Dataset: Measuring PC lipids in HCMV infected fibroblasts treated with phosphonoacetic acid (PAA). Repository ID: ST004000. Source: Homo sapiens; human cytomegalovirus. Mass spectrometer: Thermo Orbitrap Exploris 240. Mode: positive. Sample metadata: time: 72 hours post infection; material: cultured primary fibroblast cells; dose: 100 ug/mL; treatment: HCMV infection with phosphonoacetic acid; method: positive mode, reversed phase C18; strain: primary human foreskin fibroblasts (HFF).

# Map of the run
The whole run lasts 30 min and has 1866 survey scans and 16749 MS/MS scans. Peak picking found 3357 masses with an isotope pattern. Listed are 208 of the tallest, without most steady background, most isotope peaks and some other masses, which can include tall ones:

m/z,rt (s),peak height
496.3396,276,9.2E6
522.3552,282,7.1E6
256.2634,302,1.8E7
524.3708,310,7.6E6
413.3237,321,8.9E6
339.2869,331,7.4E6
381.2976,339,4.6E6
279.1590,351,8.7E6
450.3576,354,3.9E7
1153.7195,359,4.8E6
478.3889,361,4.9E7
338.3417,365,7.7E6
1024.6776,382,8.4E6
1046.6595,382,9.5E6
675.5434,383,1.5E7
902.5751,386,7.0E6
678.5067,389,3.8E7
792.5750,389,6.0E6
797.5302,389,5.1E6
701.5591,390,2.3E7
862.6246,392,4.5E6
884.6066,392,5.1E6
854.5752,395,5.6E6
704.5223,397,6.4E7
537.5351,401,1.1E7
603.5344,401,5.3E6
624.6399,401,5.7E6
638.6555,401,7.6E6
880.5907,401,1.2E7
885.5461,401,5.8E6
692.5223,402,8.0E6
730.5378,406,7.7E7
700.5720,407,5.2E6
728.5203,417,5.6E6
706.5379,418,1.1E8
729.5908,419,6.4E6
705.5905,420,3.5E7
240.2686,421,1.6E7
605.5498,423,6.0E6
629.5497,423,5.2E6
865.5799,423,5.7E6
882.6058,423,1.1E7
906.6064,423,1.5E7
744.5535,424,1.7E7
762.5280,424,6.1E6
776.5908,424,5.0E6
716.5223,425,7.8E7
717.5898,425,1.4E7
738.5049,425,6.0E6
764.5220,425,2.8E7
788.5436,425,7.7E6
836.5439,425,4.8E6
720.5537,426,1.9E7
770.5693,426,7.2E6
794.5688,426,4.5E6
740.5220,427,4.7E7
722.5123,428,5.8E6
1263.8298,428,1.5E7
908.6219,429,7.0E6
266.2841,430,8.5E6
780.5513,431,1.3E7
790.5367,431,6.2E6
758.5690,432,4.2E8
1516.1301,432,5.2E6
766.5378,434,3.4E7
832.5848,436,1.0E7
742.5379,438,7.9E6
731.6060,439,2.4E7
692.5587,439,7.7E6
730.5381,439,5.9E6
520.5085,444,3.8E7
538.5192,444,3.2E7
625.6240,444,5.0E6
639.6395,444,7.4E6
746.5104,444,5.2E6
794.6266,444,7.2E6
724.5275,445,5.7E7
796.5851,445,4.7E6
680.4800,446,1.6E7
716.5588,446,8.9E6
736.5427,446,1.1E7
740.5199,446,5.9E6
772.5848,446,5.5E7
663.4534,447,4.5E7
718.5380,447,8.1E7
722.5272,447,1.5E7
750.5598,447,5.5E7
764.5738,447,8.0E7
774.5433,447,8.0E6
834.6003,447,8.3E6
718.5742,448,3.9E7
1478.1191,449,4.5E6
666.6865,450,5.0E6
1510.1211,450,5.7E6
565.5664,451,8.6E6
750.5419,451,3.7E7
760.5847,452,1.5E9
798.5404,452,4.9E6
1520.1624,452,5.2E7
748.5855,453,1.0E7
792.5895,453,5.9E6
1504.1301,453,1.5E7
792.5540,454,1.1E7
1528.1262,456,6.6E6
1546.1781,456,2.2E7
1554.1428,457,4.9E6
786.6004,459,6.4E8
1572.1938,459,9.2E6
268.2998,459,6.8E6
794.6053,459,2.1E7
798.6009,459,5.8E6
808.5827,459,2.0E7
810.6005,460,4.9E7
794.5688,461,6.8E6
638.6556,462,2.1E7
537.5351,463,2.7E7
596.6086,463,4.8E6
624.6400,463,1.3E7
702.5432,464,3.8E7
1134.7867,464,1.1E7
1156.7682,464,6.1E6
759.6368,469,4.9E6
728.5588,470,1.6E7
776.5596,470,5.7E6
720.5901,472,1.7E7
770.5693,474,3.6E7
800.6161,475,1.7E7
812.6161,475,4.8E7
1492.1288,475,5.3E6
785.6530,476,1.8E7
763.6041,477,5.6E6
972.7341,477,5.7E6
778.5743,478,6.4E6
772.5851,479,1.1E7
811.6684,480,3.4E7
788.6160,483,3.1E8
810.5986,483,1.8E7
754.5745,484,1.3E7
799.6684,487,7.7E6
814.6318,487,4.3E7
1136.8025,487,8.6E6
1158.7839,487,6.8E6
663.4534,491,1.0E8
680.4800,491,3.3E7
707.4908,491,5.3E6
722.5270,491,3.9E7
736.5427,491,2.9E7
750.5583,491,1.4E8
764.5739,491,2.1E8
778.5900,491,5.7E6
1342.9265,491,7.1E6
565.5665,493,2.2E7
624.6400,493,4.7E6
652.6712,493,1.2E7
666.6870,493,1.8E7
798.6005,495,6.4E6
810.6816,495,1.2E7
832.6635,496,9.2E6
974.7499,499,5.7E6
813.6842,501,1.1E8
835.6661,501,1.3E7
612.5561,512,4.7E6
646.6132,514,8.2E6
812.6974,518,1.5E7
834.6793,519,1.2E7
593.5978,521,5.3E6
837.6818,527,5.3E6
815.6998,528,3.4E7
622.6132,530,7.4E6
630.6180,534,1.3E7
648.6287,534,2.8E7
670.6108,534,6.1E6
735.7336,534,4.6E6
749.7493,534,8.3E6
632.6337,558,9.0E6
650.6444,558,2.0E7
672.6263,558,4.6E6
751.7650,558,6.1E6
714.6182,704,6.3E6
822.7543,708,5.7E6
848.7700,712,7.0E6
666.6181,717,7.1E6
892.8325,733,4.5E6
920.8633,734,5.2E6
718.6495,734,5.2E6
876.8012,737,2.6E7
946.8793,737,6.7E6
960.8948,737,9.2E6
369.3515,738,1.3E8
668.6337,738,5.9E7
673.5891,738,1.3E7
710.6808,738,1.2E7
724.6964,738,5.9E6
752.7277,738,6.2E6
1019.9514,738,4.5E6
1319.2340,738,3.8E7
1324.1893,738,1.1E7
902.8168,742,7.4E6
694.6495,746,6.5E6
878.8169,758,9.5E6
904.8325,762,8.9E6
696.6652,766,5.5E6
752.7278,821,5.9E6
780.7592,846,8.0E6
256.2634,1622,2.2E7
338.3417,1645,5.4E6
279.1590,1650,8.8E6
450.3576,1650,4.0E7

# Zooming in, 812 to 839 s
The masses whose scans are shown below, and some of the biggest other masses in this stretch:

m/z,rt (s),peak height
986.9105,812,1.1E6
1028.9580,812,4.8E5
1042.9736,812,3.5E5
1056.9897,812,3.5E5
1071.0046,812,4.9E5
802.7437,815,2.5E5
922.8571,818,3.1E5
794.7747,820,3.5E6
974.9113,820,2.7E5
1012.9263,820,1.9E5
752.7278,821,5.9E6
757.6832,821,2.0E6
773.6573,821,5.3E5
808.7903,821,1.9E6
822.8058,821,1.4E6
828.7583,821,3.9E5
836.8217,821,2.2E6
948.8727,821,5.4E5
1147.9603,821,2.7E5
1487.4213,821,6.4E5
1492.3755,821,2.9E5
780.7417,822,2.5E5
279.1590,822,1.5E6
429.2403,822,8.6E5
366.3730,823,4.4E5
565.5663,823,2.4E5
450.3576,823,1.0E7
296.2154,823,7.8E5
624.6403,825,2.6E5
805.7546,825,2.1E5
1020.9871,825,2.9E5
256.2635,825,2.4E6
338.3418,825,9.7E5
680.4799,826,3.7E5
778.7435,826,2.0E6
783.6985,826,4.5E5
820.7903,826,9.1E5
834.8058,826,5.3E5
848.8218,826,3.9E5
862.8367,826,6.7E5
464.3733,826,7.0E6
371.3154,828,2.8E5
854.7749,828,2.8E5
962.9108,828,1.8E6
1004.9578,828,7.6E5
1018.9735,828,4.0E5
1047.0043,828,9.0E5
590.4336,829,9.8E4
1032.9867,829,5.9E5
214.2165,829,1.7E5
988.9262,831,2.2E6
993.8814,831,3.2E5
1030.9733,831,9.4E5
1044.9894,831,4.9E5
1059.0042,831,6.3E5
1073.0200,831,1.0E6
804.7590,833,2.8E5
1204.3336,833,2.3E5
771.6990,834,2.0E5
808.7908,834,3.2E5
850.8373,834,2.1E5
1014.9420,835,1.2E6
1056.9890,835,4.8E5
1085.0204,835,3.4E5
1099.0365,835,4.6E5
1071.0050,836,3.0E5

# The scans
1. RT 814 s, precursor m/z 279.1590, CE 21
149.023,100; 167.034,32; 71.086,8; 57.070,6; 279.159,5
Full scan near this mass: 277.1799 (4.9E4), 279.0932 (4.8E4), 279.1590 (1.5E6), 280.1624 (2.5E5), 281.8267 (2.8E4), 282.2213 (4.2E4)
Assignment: [M+H]+ of C16H22O4; best candidate, uncertain: MEHP, CCCCC(CC)COC(=O)c1ccccc1C(=O)O. Likely class: Benzene and substituted derivatives.
Chance of each structure for C16H22O4 [M+H]+: MEHP, CCCCC(CC)COC(=O)c1ccccc1C(=O)O, p=0.67 | Octyl hydrogen phthalate, CCCCCCCCOC(=O)c1ccccc1C(=O)O, p=0.04 | none of these, p=0.29
Assigned peaks: 57.070: C4H9+ | 71.086: C5H11+ | 149.023: C8H5O3+ (loss of C8H18O) | 167.034: C8H7O4+ (loss of C8H16) | 279.159: C16H23O4+ (precursor)

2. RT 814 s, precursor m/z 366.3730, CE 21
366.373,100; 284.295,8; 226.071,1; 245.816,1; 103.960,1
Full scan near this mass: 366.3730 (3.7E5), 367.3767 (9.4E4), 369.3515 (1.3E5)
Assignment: The ion is C24H48NO+.
Assigned peaks: 284.295: C18H38NO+ (loss of C6H10) | 366.373: C24H48NO+ (precursor)

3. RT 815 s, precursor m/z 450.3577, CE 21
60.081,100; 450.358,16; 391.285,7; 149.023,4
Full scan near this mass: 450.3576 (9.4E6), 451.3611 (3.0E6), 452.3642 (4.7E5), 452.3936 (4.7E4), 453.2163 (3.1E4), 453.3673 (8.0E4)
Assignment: The ion is C27H48NO4+.
Assigned peaks: 60.081: C3H10N+ | 391.285: C24H39O4+ (loss of C3H9N) | 450.358: C27H48NO4+ (precursor)

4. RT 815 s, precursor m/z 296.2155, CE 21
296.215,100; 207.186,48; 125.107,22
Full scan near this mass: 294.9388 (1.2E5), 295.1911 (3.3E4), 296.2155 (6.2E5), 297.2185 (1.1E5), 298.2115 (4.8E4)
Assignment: C16H30N3S+ fits the precursor's mass; [M+H]+ of C16H29N3S. Structure not assigned.
Assigned peaks: 125.107: C7H13N2+ (loss of C9H17NS) | 207.186: C13H23N2+ (loss of C3H7NS) | 296.215: C16H30N3S+ (precursor)

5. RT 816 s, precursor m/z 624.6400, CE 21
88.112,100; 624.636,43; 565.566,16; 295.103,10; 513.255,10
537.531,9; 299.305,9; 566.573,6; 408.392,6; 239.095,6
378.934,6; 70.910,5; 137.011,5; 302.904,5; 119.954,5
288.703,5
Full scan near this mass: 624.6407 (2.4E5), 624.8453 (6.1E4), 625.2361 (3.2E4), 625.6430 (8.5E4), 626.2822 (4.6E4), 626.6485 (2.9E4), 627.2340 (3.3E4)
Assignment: Losses from the precursor: C3H9N to 565.566. Candidate ion formulas, none certain: C39H82N3O2+, score 0.18. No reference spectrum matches.

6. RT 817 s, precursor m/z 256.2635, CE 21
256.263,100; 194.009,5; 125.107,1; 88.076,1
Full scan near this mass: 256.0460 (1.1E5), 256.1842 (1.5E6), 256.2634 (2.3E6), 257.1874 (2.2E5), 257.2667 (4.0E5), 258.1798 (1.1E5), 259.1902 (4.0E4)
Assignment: The ion is C16H34NO+. Possibly formed in the source.

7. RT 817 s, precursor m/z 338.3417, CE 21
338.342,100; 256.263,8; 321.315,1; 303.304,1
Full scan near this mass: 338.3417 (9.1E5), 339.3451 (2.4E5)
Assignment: The ion is C22H44NO+.
Chance of each structure for C22H43NO [M+H]+: N-cyclohexylhexadecanamide, CCCCCCCCCCCCCCCC(=O)NC1CCCCC1, p=0.14 | none of these, p=0.86
Assigned peaks: 256.263: C16H34NO+ (loss of C6H10) | 303.304: C22H39+ (loss of H2O + NH3) | 321.315: C22H41O+ (loss of NH3) | 338.342: C22H44NO+ (precursor)

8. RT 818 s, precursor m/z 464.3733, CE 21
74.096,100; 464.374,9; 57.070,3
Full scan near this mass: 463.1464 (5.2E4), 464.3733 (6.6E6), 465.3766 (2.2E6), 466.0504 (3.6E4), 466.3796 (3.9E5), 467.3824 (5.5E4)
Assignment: Best ion formula, uncertain: C28H50NO4+.
Assigned peaks: 74.096: C4H12N+ | 464.374: C28H50NO4+ (precursor)

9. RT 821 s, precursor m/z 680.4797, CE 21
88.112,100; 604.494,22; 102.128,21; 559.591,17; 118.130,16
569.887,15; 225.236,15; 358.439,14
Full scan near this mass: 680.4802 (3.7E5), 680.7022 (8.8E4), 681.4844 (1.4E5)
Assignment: The ion is C42H67NO4P+. This ion alone may not settle the call.

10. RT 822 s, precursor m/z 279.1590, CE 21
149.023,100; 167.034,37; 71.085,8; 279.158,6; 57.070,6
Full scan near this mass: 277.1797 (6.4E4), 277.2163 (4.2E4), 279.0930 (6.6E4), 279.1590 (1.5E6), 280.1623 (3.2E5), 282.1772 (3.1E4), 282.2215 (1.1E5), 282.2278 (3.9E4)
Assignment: [M+H]+ of C16H22O4; best candidate, uncertain: MEHP, CCCCC(CC)COC(=O)c1ccccc1C(=O)O. Likely class: Benzene and substituted derivatives.
Chance of each structure for C16H22O4 [M+H]+: MEHP, CCCCC(CC)COC(=O)c1ccccc1C(=O)O, p=0.67 | Octyl hydrogen phthalate, CCCCCCCCOC(=O)c1ccccc1C(=O)O, p=0.04 | none of these, p=0.29
Assigned peaks: 57.070: C4H9+ | 71.085: C5H11+ | 149.023: C8H5O3+ (loss of C8H18O) | 167.034: C8H7O4+ (loss of C8H16) | 279.158: C16H23O4+ (precursor)

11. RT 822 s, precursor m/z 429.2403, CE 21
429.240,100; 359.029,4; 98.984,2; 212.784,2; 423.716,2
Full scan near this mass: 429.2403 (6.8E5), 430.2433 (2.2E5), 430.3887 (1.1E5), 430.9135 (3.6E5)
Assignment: Likely siloxane background ion. This scan alone may not settle the call.

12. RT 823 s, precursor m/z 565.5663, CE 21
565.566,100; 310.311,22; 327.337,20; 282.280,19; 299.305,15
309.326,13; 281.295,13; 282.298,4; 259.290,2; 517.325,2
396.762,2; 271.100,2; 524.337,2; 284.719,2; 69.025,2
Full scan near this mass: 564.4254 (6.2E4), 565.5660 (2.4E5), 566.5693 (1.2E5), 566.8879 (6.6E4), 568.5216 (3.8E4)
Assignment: Likely N-[2-(hexadecanoylamino)ethyl]octadecanamide, CCCCCCCCCCCCCCCCCC(=O)NCCNC(=O)CCCCCCCCCCCCCCC or a close isomer (C36H72N2O2, [M+H]+).
Assigned peaks: 281.295: C18H37N2+ | 282.280: C18H36NO+ | 299.305: C18H39N2O+ | 309.326: C20H41N2+ | 310.311: C20H40NO+ | 327.337: C20H43N2O+ | 565.566: C36H73N2O2+ (precursor)

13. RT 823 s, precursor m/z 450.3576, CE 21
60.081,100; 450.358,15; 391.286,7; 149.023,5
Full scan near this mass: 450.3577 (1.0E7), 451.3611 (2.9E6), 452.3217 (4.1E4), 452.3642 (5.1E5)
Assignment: The ion is C27H48NO4+.
Assigned peaks: 60.081: C3H10N+ | 149.023: C8H5O3+ | 450.358: C27H48NO4+ (precursor)

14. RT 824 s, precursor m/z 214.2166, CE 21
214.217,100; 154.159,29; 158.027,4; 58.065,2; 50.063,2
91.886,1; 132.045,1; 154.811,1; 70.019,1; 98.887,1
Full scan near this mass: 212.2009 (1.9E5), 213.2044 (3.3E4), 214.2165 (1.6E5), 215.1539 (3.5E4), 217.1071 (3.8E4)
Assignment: C13H28NO+; most likely C13H27NO as [M+H]+. No structure assigned.
Assigned peaks: 58.065: C3H8N+ (loss of C10H20O) | 154.159: C10H20N+ (loss of C3H8O) | 214.217: C13H28NO+ (precursor)

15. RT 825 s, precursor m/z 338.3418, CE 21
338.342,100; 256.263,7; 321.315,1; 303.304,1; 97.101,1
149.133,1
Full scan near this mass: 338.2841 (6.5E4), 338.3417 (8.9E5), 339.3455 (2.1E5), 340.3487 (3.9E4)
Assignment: The ion is C22H44NO+.
Assigned peaks: 97.101: C7H13+ | 149.133: C11H17+ | 256.263: C16H34NO+ (loss of C6H10) | 303.304: C22H39+ (loss of H2O + NH3) | 321.315: C22H41O+ (loss of NH3) | 338.342: C22H44NO+ (precursor)

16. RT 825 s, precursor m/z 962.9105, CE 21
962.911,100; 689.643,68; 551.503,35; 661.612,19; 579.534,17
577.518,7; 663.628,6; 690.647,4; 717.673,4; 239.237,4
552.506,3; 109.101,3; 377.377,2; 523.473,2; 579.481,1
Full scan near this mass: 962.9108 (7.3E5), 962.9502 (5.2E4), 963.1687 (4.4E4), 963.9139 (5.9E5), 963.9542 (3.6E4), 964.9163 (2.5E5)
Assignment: Level 3: TG 58:1 | C61H116O6 | [M+NH4]+. Sum composition; the individual chains are not resolved.
Assigned peaks: 239.237: C16H31O+ | 551.503: C35H67O4+ | 577.518: C37H69O4+ | 579.534: C37H71O4+ | 661.612: C43H81O4+ | 663.628: C43H83O4+ | 689.643: C45H85O4+ | 717.673: C47H89O4+ | 962.911: C61H120NO6+ (precursor)

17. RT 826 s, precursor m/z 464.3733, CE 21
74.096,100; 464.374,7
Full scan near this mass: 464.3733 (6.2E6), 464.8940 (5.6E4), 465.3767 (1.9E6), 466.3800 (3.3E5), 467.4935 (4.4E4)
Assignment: Best ion formula, uncertain: C28H50NO4+.
Assigned peaks: 74.096: C4H12N+ | 464.374: C28H50NO4+ (precursor)

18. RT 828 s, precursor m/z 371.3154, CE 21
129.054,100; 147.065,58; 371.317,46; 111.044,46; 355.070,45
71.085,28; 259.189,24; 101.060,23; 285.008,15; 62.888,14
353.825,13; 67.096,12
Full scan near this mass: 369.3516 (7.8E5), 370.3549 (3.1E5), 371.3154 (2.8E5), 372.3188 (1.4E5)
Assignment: C22H42O4, [M+H]+: Di(2-ethylhexyl) adipate or an isomer (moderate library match). CCCCC(CC)COC(=O)CCCCC(=O)OCC(CC)CCCC. Belongs to Lipids and lipid-like molecules / Fatty Acyls.
Assigned peaks: 71.085: C5H11+ | 101.060: C5H9O2+ | 111.044: C6H7O2+ | 129.054: C6H9O3+ | 147.065: C6H11O4+ | 371.317: C22H43O4+ (precursor)

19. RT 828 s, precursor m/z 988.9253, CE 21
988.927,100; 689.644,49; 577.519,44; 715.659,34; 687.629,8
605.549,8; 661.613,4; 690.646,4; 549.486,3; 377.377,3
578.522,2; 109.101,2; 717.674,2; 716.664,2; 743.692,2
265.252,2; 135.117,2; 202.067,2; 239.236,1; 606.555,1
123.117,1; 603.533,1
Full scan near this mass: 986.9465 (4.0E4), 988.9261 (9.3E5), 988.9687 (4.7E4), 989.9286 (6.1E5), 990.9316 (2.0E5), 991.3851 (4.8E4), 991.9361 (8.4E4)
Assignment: Lipid: TG 60:2 (C63H118O6, [M+NH4]+).
Assigned peaks: 109.101: C8H13+ | 377.377: C26H49O+ | 577.519: C37H69O4+ | 605.549: C39H73O4+ | 661.613: C43H81O4+ | 687.629: C45H83O4+ | 689.644: C45H85O4+ | 715.659: C47H87O4+ | 717.674: C47H89O4+ | 743.692: C49H91O4+ | 988.927: C63H122NO6+ (precursor)

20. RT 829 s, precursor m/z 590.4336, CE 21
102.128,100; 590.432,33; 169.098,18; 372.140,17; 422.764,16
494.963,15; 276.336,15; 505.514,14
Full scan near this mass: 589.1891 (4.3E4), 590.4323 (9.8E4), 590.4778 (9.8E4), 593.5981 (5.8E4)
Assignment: Candidate ion formulas, none certain: C35H61NO4P+, score 0.11. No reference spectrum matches. The spectrum may be mixed.

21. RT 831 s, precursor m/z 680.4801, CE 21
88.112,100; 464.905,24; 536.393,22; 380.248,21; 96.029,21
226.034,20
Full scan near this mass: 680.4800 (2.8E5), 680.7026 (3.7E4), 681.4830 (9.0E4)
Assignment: The ion is C42H67NO4P+. This ion alone may not settle the call.
Assigned peaks: 380.248: C22H37O3P+•

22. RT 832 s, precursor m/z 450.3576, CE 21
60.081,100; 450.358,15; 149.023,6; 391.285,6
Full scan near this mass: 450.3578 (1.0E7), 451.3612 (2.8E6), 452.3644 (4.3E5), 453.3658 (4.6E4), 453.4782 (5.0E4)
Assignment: The ion is C27H48NO4+.
Assigned peaks: 60.081: C3H10N+ | 149.023: C8H5O3+ | 391.285: C24H39O4+ (loss of C3H9N) | 450.358: C27H48NO4+ (precursor)

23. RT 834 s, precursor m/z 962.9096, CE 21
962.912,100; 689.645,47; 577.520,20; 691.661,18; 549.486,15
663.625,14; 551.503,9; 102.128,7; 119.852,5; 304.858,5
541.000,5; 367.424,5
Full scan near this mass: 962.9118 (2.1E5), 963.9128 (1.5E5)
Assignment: The ion is C61H120NO6+. Likely class: Glycerolipids.
Assigned peaks: 551.503: C35H67O4+ | 577.520: C37H69O4+ | 689.645: C45H85O4+ | 691.661: C45H87O4+ | 962.912: C61H120NO6+ (precursor)

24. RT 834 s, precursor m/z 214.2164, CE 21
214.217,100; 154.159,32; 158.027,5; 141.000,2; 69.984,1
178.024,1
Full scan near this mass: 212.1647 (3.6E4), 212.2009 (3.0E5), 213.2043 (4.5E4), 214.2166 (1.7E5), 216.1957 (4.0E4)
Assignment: C13H28NO+; most likely C13H27NO as [M+H]+. No structure assigned.
Assigned peaks: 154.159: C10H20N+ (loss of C3H8O) | 214.217: C13H28NO+ (precursor)

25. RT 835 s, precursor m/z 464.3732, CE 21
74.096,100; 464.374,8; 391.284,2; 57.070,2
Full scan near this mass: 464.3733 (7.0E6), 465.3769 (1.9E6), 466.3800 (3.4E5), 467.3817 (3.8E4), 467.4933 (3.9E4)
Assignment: Best ion formula, uncertain: C28H50NO4+.
Assigned peaks: 74.096: C4H12N+ | 464.374: C28H50NO4+ (precursor)

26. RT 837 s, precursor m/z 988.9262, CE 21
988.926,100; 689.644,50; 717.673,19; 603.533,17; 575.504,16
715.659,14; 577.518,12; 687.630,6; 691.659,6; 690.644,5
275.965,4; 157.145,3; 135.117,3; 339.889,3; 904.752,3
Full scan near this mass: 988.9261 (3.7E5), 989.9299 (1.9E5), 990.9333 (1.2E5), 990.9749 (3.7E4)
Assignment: triacylglycerol; TG 60:2; C63H118O6; [M+NH4]+. Sum composition; the individual chains are not resolved.
Assigned peaks: 135.117: C10H15+ | 575.504: C37H67O4+ | 577.518: C37H69O4+ | 603.533: C39H71O4+ | 687.630: C45H83O4+ | 689.644: C45H85O4+ | 691.659: C45H87O4+ | 715.659: C47H87O4+ | 717.673: C47H89O4+ | 988.926: C63H122NO6+ (precursor)

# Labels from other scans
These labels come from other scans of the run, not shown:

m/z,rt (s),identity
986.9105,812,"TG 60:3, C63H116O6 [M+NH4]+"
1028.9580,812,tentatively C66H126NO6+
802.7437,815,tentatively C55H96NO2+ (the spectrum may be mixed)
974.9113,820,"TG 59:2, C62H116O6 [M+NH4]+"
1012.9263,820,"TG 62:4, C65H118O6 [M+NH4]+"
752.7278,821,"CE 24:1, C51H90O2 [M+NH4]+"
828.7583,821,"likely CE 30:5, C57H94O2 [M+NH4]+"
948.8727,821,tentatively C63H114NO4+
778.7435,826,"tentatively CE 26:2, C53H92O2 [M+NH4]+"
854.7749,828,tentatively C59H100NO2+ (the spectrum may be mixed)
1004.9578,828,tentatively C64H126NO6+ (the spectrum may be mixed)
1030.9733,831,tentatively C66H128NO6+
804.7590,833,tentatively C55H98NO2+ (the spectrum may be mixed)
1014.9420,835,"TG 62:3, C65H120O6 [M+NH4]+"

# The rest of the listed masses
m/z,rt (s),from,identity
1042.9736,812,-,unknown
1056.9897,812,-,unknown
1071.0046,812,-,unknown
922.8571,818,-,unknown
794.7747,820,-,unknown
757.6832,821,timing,probably [M+Na]+ of the molecule that gives 752.7278 (CE 24:1)
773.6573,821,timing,probably [M+K]+ of the molecule that gives 752.7278 (CE 24:1)
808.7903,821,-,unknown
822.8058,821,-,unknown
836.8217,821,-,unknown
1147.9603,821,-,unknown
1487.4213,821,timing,probably [2M+NH4]+ of the molecule that gives 752.7278 (CE 24:1)
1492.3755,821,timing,probably [2M+Na]+ of the molecule that gives 752.7278 (CE 24:1)
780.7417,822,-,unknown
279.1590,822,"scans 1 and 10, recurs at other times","tentatively MEHP, C16H22O4 [M+H]+, usually a lab contaminant (perhaps background, or a peak's tail)"
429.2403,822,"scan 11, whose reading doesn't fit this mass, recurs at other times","unknown (perhaps background, or a peak's tail)"
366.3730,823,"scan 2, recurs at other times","C24H48NO+ (perhaps background, or a peak's tail)"
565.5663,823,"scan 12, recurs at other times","likely N-[2-(hexadecanoylamino)ethyl]octadecanamide or an isomer, C36H72N2O2 [M+H]+, usually a lab contaminant (perhaps background, or a peak's tail)"
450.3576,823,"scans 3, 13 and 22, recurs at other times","C27H48NO4+ (perhaps background, or a peak's tail)"
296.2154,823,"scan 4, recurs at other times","probably C16H29N3S [M+H]+ (perhaps background, or a peak's tail)"
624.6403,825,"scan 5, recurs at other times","unknown (perhaps background, or a peak's tail)"
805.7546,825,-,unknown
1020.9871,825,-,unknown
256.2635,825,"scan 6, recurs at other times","probably C16H34NO+ (perhaps background, or a peak's tail)"
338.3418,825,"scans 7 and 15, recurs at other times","C22H44NO+ (perhaps background, or a peak's tail)"
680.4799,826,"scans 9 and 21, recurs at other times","probably C42H67NO4P+ (perhaps background, or a peak's tail)"
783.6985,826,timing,probably [M+Na]+ of the molecule that gives 778.7435 (tentatively CE 26:2)
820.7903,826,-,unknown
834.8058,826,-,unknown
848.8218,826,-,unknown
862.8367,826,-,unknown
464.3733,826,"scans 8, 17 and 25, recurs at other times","tentatively C28H50NO4+ (perhaps background, or a peak's tail)"
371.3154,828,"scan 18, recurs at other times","tentatively Di(2-ethylhexyl) adipate or an isomer, C22H42O4 [M+H]+, usually a lab contaminant (perhaps background, or a peak's tail)"
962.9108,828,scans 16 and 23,"TG 58:1, C61H116O6 [M+NH4]+"
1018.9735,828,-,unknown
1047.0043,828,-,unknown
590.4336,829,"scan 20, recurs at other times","unknown (perhaps background, or a peak's tail)"
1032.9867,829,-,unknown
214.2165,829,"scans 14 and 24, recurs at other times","probably C13H27NO [M+H]+ (perhaps background, or a peak's tail)"
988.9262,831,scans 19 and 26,"TG 60:2, C63H118O6 [M+NH4]+"
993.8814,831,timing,probably [M+Na]+ of the molecule that gives 988.9262 (TG 60:2)
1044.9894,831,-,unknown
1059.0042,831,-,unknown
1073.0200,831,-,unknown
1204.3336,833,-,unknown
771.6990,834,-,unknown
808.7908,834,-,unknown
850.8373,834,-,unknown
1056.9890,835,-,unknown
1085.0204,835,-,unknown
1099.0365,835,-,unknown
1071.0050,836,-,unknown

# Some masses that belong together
- At 821 s, 5 masses probably come from one molecule, CE 24:1 (C51H90O2): 752.7278 [M+NH4]+, 757.6832 [M+Na]+, 773.6573 [M+K]+, 1492.3755 [2M+Na]+ and 1487.4213 [2M+NH4]+.
- At 826 s, 2 masses probably come from one molecule, tentatively CE 26:2 (C53H92O2): 778.7435 [M+NH4]+ and 783.6985 [M+Na]+.
- At 831 s, 2 masses probably come from one molecule, TG 60:2 (C63H118O6): 988.9262 [M+NH4]+ and 993.8814 [M+Na]+.